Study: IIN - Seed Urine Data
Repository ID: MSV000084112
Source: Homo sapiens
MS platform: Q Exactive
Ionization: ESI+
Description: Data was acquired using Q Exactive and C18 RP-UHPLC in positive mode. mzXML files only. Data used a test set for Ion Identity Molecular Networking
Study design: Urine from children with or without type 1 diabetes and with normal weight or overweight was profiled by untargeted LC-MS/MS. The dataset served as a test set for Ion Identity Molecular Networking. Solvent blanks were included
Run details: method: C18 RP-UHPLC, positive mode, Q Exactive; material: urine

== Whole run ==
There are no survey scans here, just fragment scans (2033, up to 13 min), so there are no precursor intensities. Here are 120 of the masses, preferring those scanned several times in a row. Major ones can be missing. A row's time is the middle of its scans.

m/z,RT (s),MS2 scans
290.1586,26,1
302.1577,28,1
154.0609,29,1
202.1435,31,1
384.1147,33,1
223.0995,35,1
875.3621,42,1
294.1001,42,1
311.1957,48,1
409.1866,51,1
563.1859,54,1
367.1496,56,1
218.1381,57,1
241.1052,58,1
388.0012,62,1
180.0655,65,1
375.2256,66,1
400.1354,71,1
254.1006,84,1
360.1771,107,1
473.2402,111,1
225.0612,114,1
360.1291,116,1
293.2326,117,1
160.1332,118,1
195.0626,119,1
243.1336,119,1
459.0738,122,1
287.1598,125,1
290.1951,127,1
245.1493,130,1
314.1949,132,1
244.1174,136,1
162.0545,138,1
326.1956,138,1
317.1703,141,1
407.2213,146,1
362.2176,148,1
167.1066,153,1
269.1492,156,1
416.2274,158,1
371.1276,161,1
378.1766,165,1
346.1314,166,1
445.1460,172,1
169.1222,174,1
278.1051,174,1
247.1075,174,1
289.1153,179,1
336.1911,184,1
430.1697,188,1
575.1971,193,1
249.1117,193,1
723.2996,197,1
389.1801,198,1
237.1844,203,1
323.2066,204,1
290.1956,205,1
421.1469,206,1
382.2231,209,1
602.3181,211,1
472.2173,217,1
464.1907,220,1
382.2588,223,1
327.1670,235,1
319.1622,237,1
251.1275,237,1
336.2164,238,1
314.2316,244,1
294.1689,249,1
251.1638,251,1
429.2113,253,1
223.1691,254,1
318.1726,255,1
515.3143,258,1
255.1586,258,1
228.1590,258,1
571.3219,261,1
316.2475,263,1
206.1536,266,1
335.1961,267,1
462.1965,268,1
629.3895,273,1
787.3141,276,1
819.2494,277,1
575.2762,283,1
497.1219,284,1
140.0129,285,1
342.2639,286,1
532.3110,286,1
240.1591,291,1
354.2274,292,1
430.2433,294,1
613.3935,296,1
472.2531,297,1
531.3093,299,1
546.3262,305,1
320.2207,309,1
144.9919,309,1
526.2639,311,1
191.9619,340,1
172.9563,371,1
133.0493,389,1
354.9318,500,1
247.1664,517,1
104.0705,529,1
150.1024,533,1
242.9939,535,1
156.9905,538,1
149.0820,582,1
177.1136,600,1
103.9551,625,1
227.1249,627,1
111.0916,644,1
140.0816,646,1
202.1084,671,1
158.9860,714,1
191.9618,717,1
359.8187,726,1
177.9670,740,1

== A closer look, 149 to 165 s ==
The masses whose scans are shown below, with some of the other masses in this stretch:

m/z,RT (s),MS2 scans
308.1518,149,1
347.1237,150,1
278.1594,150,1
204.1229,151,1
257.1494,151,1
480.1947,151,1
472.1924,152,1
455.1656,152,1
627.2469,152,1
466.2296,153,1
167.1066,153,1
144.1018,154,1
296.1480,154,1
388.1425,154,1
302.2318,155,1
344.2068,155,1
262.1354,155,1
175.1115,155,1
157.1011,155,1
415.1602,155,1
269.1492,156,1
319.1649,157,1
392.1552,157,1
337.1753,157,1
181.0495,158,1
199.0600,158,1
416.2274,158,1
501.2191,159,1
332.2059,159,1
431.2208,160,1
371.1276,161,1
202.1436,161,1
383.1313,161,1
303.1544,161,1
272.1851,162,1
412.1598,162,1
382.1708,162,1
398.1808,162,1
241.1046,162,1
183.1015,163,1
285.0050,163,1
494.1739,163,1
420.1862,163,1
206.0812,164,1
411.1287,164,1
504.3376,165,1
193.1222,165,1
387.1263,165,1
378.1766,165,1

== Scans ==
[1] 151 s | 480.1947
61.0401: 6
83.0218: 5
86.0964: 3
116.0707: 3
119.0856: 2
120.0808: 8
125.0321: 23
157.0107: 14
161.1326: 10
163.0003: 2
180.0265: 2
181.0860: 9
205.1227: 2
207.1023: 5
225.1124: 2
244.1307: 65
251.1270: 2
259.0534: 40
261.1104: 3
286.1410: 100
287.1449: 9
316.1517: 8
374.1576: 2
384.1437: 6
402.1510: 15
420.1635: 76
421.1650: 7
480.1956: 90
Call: Fragments with one fitting formula: 161.1326 C12H17+, 120.0808 C8H10N+.

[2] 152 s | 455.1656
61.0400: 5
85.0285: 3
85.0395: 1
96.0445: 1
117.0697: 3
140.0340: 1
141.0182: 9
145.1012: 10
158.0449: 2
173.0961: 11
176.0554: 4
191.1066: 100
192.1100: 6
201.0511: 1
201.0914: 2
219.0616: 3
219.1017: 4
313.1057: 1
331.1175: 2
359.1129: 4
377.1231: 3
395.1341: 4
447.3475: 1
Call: C20H27N2O10+; most likely C20H26N2O10 as [M+H]+. No structure assigned. Estimated probability 0.93.
Fragment ions: 141.0182: C6H5O4+; 145.1012: C11H13+; 173.0961: C12H13O+; 191.1066: C12H15O2+; 359.1129: C19H19O7+

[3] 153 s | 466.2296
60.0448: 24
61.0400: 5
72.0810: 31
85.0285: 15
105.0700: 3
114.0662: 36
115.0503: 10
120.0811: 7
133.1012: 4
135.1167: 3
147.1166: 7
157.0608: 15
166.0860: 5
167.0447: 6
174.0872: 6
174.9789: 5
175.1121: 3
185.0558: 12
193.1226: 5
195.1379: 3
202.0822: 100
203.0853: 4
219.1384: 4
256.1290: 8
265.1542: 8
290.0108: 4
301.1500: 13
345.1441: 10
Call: C21H32N5O7+; most likely C21H31N5O7 as [M+H]+. No structure assigned. Estimated probability 0.97. Class: Polypeptides.
Fragment ions: 60.0448: C2H6NO+; 72.0810: C4H10N+; 85.0285: C4H5O2+; 114.0662: C4H8N3O+; 115.0503: C4H7N2O2+; 120.0811: C8H10N+; 133.1012: C10H13+; 147.1166: C11H15+; 157.0608: C6H9N2O3+; 166.0860: C9H12NO2+; 167.0447: C7H7N2O3+; 174.0872: C6H12N3O3+; 185.0558: C7H9N2O4+; 193.1226: C12H17O2+; 202.0822: C7H12N3O4+; 256.1290: C11H18N3O4+; 265.1542: C14H21N2O3+; 301.1500: C12H21N4O5+; 345.1441: C18H21N2O5+
Structure candidates for C21H31N5O7 [M+H]+, most likely first: CC(C)C(NC(=O)C(CC(N)=O)NC(=O)C(N)CO)C(=O)NC(Cc1ccccc1)C(=O)O (in silico): 0.22; other: 0.78

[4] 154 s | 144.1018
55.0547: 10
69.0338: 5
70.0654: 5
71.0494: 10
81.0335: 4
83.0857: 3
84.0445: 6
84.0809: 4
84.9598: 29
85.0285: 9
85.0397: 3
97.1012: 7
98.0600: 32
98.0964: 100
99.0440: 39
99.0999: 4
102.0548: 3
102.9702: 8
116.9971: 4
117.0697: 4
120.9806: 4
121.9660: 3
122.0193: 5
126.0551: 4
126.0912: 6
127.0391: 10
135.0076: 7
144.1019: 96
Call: Composition C7H14NO2+; not identified further. Estimated probability 1.00.
Fragment ions: 55.0547: C4H7+ (loss of C3H7NO2); 69.0338: C4H5O+ (loss of C3H9NO); 70.0654: C4H8N+ (loss of C3H6O2); 71.0494: C4H7O+ (loss of C3H7NO); 81.0335: C5H5O+; 84.0445: C4H6NO+ (loss of C3H8O); 84.0809: C5H10N+ (loss of C2H4O2); 85.0285: C4H5O2+ (loss of C3H9N); 98.0600: C5H8NO+ (loss of C2H6O); 98.0964: C6H12N+ (loss of CH2O2); 99.0440: C5H7O2+ (loss of C2H7N); 126.0912: C7H12NO+ (loss of H2O); 144.1019: C7H14NO2+ (precursor)

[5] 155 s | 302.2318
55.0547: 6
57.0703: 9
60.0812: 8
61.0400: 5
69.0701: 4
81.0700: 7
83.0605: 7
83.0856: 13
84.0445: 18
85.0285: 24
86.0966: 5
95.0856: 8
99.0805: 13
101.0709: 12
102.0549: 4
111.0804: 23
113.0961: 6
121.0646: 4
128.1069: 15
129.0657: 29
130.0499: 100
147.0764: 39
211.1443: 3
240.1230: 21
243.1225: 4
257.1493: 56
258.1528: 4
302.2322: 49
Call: Best ion formula, uncertain: C16H32NO4+. The call may need more than this one scan. Estimated probability 0.55.
Fragment ions: 55.0547: C4H7+; 57.0703: C4H9+; 60.0812: C3H10N+; 69.0701: C5H9+; 81.0700: C6H9+; 83.0856: C6H11+; 84.0445: C4H6NO+; 85.0285: C4H5O2+; 86.0966: C5H12N+; 95.0856: C7H11+; 99.0805: C6H11O+; 102.0549: C4H8NO2+; 111.0804: C7H11O+; 113.0961: C7H13O+; 128.1069: C7H14NO+; 130.0499: C5H8NO3+; 302.2322: C16H32NO4+ (precursor)

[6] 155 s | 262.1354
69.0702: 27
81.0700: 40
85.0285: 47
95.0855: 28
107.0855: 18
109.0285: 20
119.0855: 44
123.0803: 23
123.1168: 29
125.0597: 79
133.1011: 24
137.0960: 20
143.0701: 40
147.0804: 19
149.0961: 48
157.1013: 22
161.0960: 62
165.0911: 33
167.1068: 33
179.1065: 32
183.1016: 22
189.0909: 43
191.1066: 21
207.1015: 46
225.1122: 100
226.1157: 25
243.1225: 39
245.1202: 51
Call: Fragments with one fitting formula: 157.1013 C12H13+, 133.1011 C10H13+, 123.1168 C9H15+, 119.0855 C9H11+, 107.0855 C8H11+, 95.0855 C7H11+, 81.0700 C6H9+, 69.0702 C5H9+.

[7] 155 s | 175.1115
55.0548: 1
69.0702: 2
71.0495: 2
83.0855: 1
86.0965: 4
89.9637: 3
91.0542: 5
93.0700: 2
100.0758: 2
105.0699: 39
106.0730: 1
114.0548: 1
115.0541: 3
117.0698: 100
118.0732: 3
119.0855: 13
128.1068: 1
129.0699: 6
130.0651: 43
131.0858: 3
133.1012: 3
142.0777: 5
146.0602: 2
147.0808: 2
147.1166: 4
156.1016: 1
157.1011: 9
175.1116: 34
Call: Composition C12H15O+; not identified further. Estimated probability 1.00.
Fragment ions: 91.0542: C7H7+ (loss of C5H8O); 105.0699: C8H9+ (loss of C4H6O); 117.0698: C9H9+ (loss of C3H6O); 119.0855: C9H11+ (loss of C3H4O); 129.0699: C10H9+ (loss of C2H6O); 147.1166: C11H15+ (loss of CO); 157.1011: C12H13+ (loss of H2O); 175.1116: C12H15O+ (precursor)

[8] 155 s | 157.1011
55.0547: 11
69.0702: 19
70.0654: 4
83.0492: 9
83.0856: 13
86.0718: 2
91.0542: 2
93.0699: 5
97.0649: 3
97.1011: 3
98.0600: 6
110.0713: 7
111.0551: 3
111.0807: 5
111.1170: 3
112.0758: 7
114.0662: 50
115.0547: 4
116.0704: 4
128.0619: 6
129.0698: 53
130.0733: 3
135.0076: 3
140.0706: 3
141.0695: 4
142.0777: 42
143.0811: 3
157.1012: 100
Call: Composition C12H13+; not identified further. Another ion of the same compound would help confirm this. Estimated probability 0.97.
Fragment ions: 55.0547: C4H7+; 69.0702: C5H9+ (loss of C7H4); 91.0542: C7H7+ (loss of C5H6); 93.0699: C7H9+ (loss of C5H4); 115.0547: C9H7+ (loss of C3H6); 128.0619: C10H8+•; 129.0698: C10H9+ (loss of C2H4); 141.0695: C11H9+ (loss of CH4); 142.0777: C11H10+•; 157.1012: C12H13+ (precursor)

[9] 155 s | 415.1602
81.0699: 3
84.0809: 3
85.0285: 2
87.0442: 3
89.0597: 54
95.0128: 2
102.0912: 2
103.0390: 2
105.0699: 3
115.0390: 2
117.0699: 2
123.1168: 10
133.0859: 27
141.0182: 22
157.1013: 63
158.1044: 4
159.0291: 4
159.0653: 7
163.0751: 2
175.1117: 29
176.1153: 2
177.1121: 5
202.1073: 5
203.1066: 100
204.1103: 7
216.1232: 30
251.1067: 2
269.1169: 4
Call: C19H27O10+; most likely C19H26O10 as [M+H]+. No structure assigned. Estimated probability 0.99.
Fragment ions: 89.0597: C4H9O2+; 123.1168: C9H15+; 133.0859: C6H13O3+; 141.0182: C6H5O4+; 157.1013: C12H13+; 159.0653: C7H11O4+; 175.1117: C12H15O+; 177.1121: C8H17O4+; 203.1066: C13H15O2+; 269.1169: C17H17O3+

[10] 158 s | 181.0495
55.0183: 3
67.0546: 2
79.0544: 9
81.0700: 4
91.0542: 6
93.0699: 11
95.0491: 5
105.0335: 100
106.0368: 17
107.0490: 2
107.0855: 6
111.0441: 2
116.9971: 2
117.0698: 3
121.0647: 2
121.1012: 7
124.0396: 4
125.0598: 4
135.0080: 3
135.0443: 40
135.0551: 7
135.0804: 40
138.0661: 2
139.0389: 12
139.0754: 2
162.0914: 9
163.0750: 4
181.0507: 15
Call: C9H9O4+; most likely C9H8O4 as [M+H]+. No structure assigned. Estimated probability 0.92.
Fragment ions: 79.0544: C6H7+; 91.0542: C7H7+ (loss of C2H2O4); 93.0699: C7H9+ (loss of C2O4); 95.0491: C6H7O+ (loss of C3H2O3); 105.0335: C7H5O+ (loss of C2H4O3); 125.0598: C7H9O2+ (loss of C2O2); 135.0443: C8H7O2+ (loss of CH2O2); 139.0389: C7H7O3+ (loss of C2H2O); 181.0507: C9H9O4+ (precursor)

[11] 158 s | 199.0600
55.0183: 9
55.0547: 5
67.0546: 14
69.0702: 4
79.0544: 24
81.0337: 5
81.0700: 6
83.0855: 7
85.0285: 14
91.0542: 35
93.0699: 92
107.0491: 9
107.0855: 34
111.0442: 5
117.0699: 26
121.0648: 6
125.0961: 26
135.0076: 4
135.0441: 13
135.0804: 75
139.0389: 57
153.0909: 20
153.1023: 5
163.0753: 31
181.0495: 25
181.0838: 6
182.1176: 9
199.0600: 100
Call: Composition C9H11O5+; not identified further. Estimated probability 1.00.
Fragment ions: 55.0183: C3H3O+; 55.0547: C4H7+; 67.0546: C5H7+; 69.0702: C5H9+; 79.0544: C6H7+; 81.0337: C5H5O+; 81.0700: C6H9+; 83.0855: C6H11+; 85.0285: C4H5O2+; 91.0542: C7H7+; 93.0699: C7H9+; 107.0491: C7H7O+ (loss of C2H4O4); 111.0442: C6H7O2+ (loss of C3H4O3); 121.0648: C8H9O+ (loss of CH2O4); 135.0441: C8H7O2+ (loss of CH2O2 + H2O); 139.0389: C7H7O3+ (loss of C2H4O2); 181.0495: C9H9O4+ (loss of H2O); 199.0600: C9H11O5+ (precursor)

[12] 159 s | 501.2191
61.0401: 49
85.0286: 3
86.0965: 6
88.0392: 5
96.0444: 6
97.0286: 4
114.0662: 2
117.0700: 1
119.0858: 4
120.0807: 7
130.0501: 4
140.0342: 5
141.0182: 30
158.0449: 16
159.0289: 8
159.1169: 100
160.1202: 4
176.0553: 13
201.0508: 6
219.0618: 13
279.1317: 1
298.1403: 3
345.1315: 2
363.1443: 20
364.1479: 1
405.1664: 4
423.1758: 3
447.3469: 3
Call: Fragments with one fitting formula: 159.1169 C12H15+, 159.0289 C6H7O5+, 158.0449 C6H8NO4+, 120.0807 C8H10N+, 96.0444 C5H6NO+, 86.0965 C5H12N+. Ranked ion formulas (unconfirmed): C21H33N4O10+, score 0.11.

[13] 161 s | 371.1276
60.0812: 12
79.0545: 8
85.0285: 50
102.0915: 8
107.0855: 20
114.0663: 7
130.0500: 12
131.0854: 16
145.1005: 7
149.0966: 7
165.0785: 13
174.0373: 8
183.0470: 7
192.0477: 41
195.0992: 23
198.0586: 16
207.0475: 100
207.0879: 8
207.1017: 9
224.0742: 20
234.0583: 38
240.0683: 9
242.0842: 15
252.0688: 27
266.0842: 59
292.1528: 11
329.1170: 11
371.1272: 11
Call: C16H23N2O6S+; most likely C16H22N2O6S as [M+H]+. No structure assigned. Estimated probability 0.93. Class: Carboxylic acids and derivatives.
Fragment ions: 60.0812: C3H10N+; 79.0545: C6H7+; 85.0285: C4H5O2+; 102.0915: C5H12NO+; 107.0855: C8H11+; 130.0500: C5H8NO3+; 131.0854: C10H11+; 145.1005: C11H13+; 149.0966: C10H13O+; 165.0785: C9H11NO2+•; 174.0373: C10H8NS+; 183.0470: C9H11O2S+; 192.0477: C10H10NOS+; 198.0586: C9H12NO2S+; 207.0475: C11H11O2S+; 207.1017: C12H15O3+; 224.0742: C11H14NO2S+; 234.0583: C12H12NO2S+; 240.0683: C11H14NO3S+; 242.0842: C11H16NO3S+; 252.0688: C12H14NO3S+; 266.0842: C13H16NO3S+; 329.1170: C14H21N2O5S+ (loss of C2H2O); 371.1272: C16H23N2O6S+ (precursor)

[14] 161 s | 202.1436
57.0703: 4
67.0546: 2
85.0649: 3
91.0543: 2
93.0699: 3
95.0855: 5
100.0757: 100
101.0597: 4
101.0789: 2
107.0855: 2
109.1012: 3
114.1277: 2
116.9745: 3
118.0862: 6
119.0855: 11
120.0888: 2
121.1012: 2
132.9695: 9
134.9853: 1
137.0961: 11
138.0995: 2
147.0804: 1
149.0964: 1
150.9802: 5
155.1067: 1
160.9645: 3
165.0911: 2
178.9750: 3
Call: C10H20NO3+; most likely C10H19NO3 as [M+H]+. No structure assigned. Estimated probability 0.95.
Fragment ions: 95.0855: C7H11+; 100.0757: C5H10NO+; 118.0862: C5H12NO2+ (loss of C5H8O); 119.0855: C9H11+; 137.0961: C9H13O+

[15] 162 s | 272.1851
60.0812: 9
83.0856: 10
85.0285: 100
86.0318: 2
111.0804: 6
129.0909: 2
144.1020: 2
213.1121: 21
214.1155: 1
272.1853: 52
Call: CAR 7:1, C14H25NO4, [M+H]+; acylcarnitine by its class-specific fragments.
Fragment ions: 60.0812: C3H10N+; 83.0856: C6H11+; 85.0285: C4H5O2+; 111.0804: C7H11O+; 213.1121: C11H17O4+ (loss of C3H9N); 272.1853: C14H26NO4+ (precursor)

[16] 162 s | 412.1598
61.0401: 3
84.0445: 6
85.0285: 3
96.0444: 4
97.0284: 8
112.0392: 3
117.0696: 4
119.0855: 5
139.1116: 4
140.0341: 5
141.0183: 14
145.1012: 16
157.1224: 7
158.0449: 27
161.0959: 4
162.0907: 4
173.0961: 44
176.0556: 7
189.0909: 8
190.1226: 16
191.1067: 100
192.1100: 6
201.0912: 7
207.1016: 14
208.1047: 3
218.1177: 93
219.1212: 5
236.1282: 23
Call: Composition C19H26NO9+; not identified further. Estimated probability 0.99.
Fragment ions: 84.0445: C4H6NO+; 97.0284: C5H5O2+; 119.0855: C9H11+; 140.0341: C6H6NO3+; 141.0183: C6H5O4+; 145.1012: C11H13+; 157.1224: C9H17O2+; 158.0449: C6H8NO4+; 161.0959: C11H13O+; 162.0907: C10H12NO+; 173.0961: C12H13O+; 176.0556: C6H10NO5+; 189.0909: C12H13O2+; 190.1226: C12H16NO+; 191.1067: C12H15O2+; 201.0912: C13H13O2+; 207.1016: C12H15O3+; 218.1177: C13H16NO2+; 236.1282: C13H18NO3+

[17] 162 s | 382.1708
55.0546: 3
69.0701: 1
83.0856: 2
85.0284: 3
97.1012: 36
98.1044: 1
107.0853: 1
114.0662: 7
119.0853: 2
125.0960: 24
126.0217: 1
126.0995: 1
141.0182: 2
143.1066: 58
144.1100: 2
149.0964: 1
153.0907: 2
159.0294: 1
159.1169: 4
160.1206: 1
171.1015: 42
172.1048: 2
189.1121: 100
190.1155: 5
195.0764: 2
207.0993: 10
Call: C15H28NO10+; most likely C15H24O10 as [M+NH4]+. No structure assigned. Estimated probability 0.97.
Fragment ions: 97.1012: C7H13+; 125.0960: C8H13O+; 143.1066: C8H15O2+; 159.1169: C12H15+; 171.1015: C9H15O3+; 189.1121: C9H17O4+

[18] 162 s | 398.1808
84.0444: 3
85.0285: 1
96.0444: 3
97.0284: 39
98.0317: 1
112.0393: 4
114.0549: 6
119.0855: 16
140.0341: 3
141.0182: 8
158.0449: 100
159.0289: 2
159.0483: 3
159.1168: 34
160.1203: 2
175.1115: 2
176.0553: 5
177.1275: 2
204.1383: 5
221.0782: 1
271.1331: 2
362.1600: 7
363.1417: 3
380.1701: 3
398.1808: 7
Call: Composition C19H28NO8+; not identified further. Estimated probability 0.97.
Fragment ions: 97.0284: C5H5O2+; 112.0393: C5H6NO2+; 114.0549: C5H8NO2+; 119.0855: C9H11+; 141.0182: C6H5O4+; 158.0449: C6H8NO4+; 159.1168: C12H15+; 176.0553: C6H10NO5+; 204.1383: C13H18NO+; 362.1600: C19H24NO6+ (loss of 2 H2O); 398.1808: C19H28NO8+ (precursor)

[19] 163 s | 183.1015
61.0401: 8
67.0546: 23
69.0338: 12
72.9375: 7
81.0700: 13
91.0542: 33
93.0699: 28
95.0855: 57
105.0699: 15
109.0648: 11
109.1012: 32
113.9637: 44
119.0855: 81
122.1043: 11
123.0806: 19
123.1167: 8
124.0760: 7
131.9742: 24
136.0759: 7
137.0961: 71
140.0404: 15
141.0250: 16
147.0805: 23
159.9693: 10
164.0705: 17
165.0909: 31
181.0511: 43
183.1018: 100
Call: Composition C10H15O3+; not identified further. Estimated probability 1.00.
Fragment ions: 67.0546: C5H7+; 69.0338: C4H5O+; 81.0700: C6H9+; 91.0542: C7H7+ (loss of C3H8O3); 93.0699: C7H9+ (loss of C3H6O3); 95.0855: C7H11+ (loss of C3H4O3); 105.0699: C8H9+ (loss of C2H6O3); 109.0648: C7H9O+ (loss of C3H6O2); 109.1012: C8H13+ (loss of C2H2O3); 119.0855: C9H11+ (loss of CH2O2 + H2O); 123.0806: C8H11O+ (loss of C2H4O2); 137.0961: C9H13O+ (loss of CH2O2); 147.0805: C10H11O+ (loss of 2 H2O); 165.0909: C10H13O2+ (loss of H2O); 183.1018: C10H15O3+ (precursor)

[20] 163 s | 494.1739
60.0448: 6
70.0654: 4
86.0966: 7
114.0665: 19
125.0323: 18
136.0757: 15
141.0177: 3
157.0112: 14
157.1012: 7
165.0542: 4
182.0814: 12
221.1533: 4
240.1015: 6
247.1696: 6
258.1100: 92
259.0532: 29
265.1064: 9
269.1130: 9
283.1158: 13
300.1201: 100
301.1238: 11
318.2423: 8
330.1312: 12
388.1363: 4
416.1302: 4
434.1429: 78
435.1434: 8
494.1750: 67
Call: Fragments with one fitting formula: 157.1012 C12H13+, 136.0757 C8H10NO+, 86.0966 C5H12N+, 60.0448 C2H6NO+. Often a marker: 136.0757 (tyrosine immonium); isomers are possible.

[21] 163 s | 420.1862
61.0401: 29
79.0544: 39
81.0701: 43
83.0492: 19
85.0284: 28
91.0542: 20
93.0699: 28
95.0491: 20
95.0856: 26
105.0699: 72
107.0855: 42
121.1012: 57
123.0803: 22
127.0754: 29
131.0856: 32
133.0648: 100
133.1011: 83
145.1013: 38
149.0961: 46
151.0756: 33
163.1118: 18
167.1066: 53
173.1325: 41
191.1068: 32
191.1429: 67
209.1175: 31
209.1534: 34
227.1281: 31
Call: Best ion formula, uncertain: C18H30NO10+. Estimated probability 0.57.
Fragment ions: 79.0544: C6H7+; 81.0701: C6H9+; 83.0492: C5H7O+; 85.0284: C4H5O2+; 91.0542: C7H7+; 93.0699: C7H9+; 95.0491: C6H7O+; 95.0856: C7H11+; 105.0699: C8H9+; 107.0855: C8H11+; 121.1012: C9H13+; 123.0803: C8H11O+; 127.0754: C7H11O2+; 131.0856: C10H11+; 133.0648: C9H9O+; 133.1011: C10H13+; 145.1013: C11H13+; 149.0961: C10H13O+; 151.0756: C9H11O2+; 163.1118: C11H15O+; 167.1066: C10H15O2+; 173.1325: C13H17+; 191.1068: C12H15O2+; 191.1429: C13H19O+; 209.1175: C12H17O3+; 209.1534: C13H21O2+; 227.1281: C12H19O4+

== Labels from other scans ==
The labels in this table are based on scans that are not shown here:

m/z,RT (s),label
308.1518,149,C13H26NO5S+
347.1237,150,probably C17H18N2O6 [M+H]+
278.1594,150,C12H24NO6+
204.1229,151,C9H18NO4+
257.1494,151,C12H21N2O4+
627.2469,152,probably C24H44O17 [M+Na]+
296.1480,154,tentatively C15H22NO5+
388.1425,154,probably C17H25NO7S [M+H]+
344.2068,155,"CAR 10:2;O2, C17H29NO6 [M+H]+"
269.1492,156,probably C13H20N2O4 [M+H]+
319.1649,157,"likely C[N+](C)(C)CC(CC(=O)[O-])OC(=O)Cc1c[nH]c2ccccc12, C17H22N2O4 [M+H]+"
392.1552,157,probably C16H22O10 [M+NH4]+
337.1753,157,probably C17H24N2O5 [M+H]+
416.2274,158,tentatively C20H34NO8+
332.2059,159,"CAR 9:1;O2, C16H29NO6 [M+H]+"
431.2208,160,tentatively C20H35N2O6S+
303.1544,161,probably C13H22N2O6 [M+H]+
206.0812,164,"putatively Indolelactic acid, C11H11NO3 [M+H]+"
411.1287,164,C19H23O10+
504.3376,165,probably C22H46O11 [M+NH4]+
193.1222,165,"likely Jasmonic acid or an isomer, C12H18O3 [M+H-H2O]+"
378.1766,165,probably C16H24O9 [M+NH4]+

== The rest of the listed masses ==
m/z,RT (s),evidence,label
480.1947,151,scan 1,unknown
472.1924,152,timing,probably [M+NH4]+ of the molecule that gives 455.1656 (C20H26N2O10)
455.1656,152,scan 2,probably C20H26N2O10 [M+H]+
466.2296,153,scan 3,probably C21H31N5O7 [M+H]+
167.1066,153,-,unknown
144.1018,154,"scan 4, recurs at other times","C7H14NO2+ (perhaps background, or a peak's tail)"
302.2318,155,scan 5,tentatively C16H32NO4+
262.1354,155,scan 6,unknown
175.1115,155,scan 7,C12H15O+
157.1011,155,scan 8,probably C12H13+
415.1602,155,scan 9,probably C19H26O10 [M+H]+
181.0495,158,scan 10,probably C9H8O4 [M+H]+
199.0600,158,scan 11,C9H11O5+
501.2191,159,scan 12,unknown
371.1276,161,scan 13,probably C16H22N2O6S [M+H]+
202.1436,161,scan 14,probably C10H19NO3 [M+H]+
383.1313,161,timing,probably [M+Na]+ of the molecule that gives 378.1766 (C16H24O9)
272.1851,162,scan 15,"CAR 7:1, C14H25NO4 [M+H]+"
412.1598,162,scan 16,C19H26NO9+
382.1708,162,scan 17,probably C15H24O10 [M+NH4]+
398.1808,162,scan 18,C19H28NO8+
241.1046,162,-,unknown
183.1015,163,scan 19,C10H15O3+
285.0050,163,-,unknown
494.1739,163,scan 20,unknown
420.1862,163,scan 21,tentatively C18H30NO10+
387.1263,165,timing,probably [M+Na]+ of the molecule that gives 382.1708 (C15H24O10)

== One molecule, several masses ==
- At 152 s, 2 masses probably come from one molecule, C20H26N2O10: 455.1656 [M+H]+ and 472.1924 [M+NH4]+.
- At 162 s, 2 masses probably come from one molecule, C15H24O10: 382.1708 [M+NH4]+ and 387.1263 [M+Na]+.
- At 165 s, 2 masses probably come from one molecule, C16H24O9: 378.1766 [M+NH4]+ and 383.1313 [M+Na]+.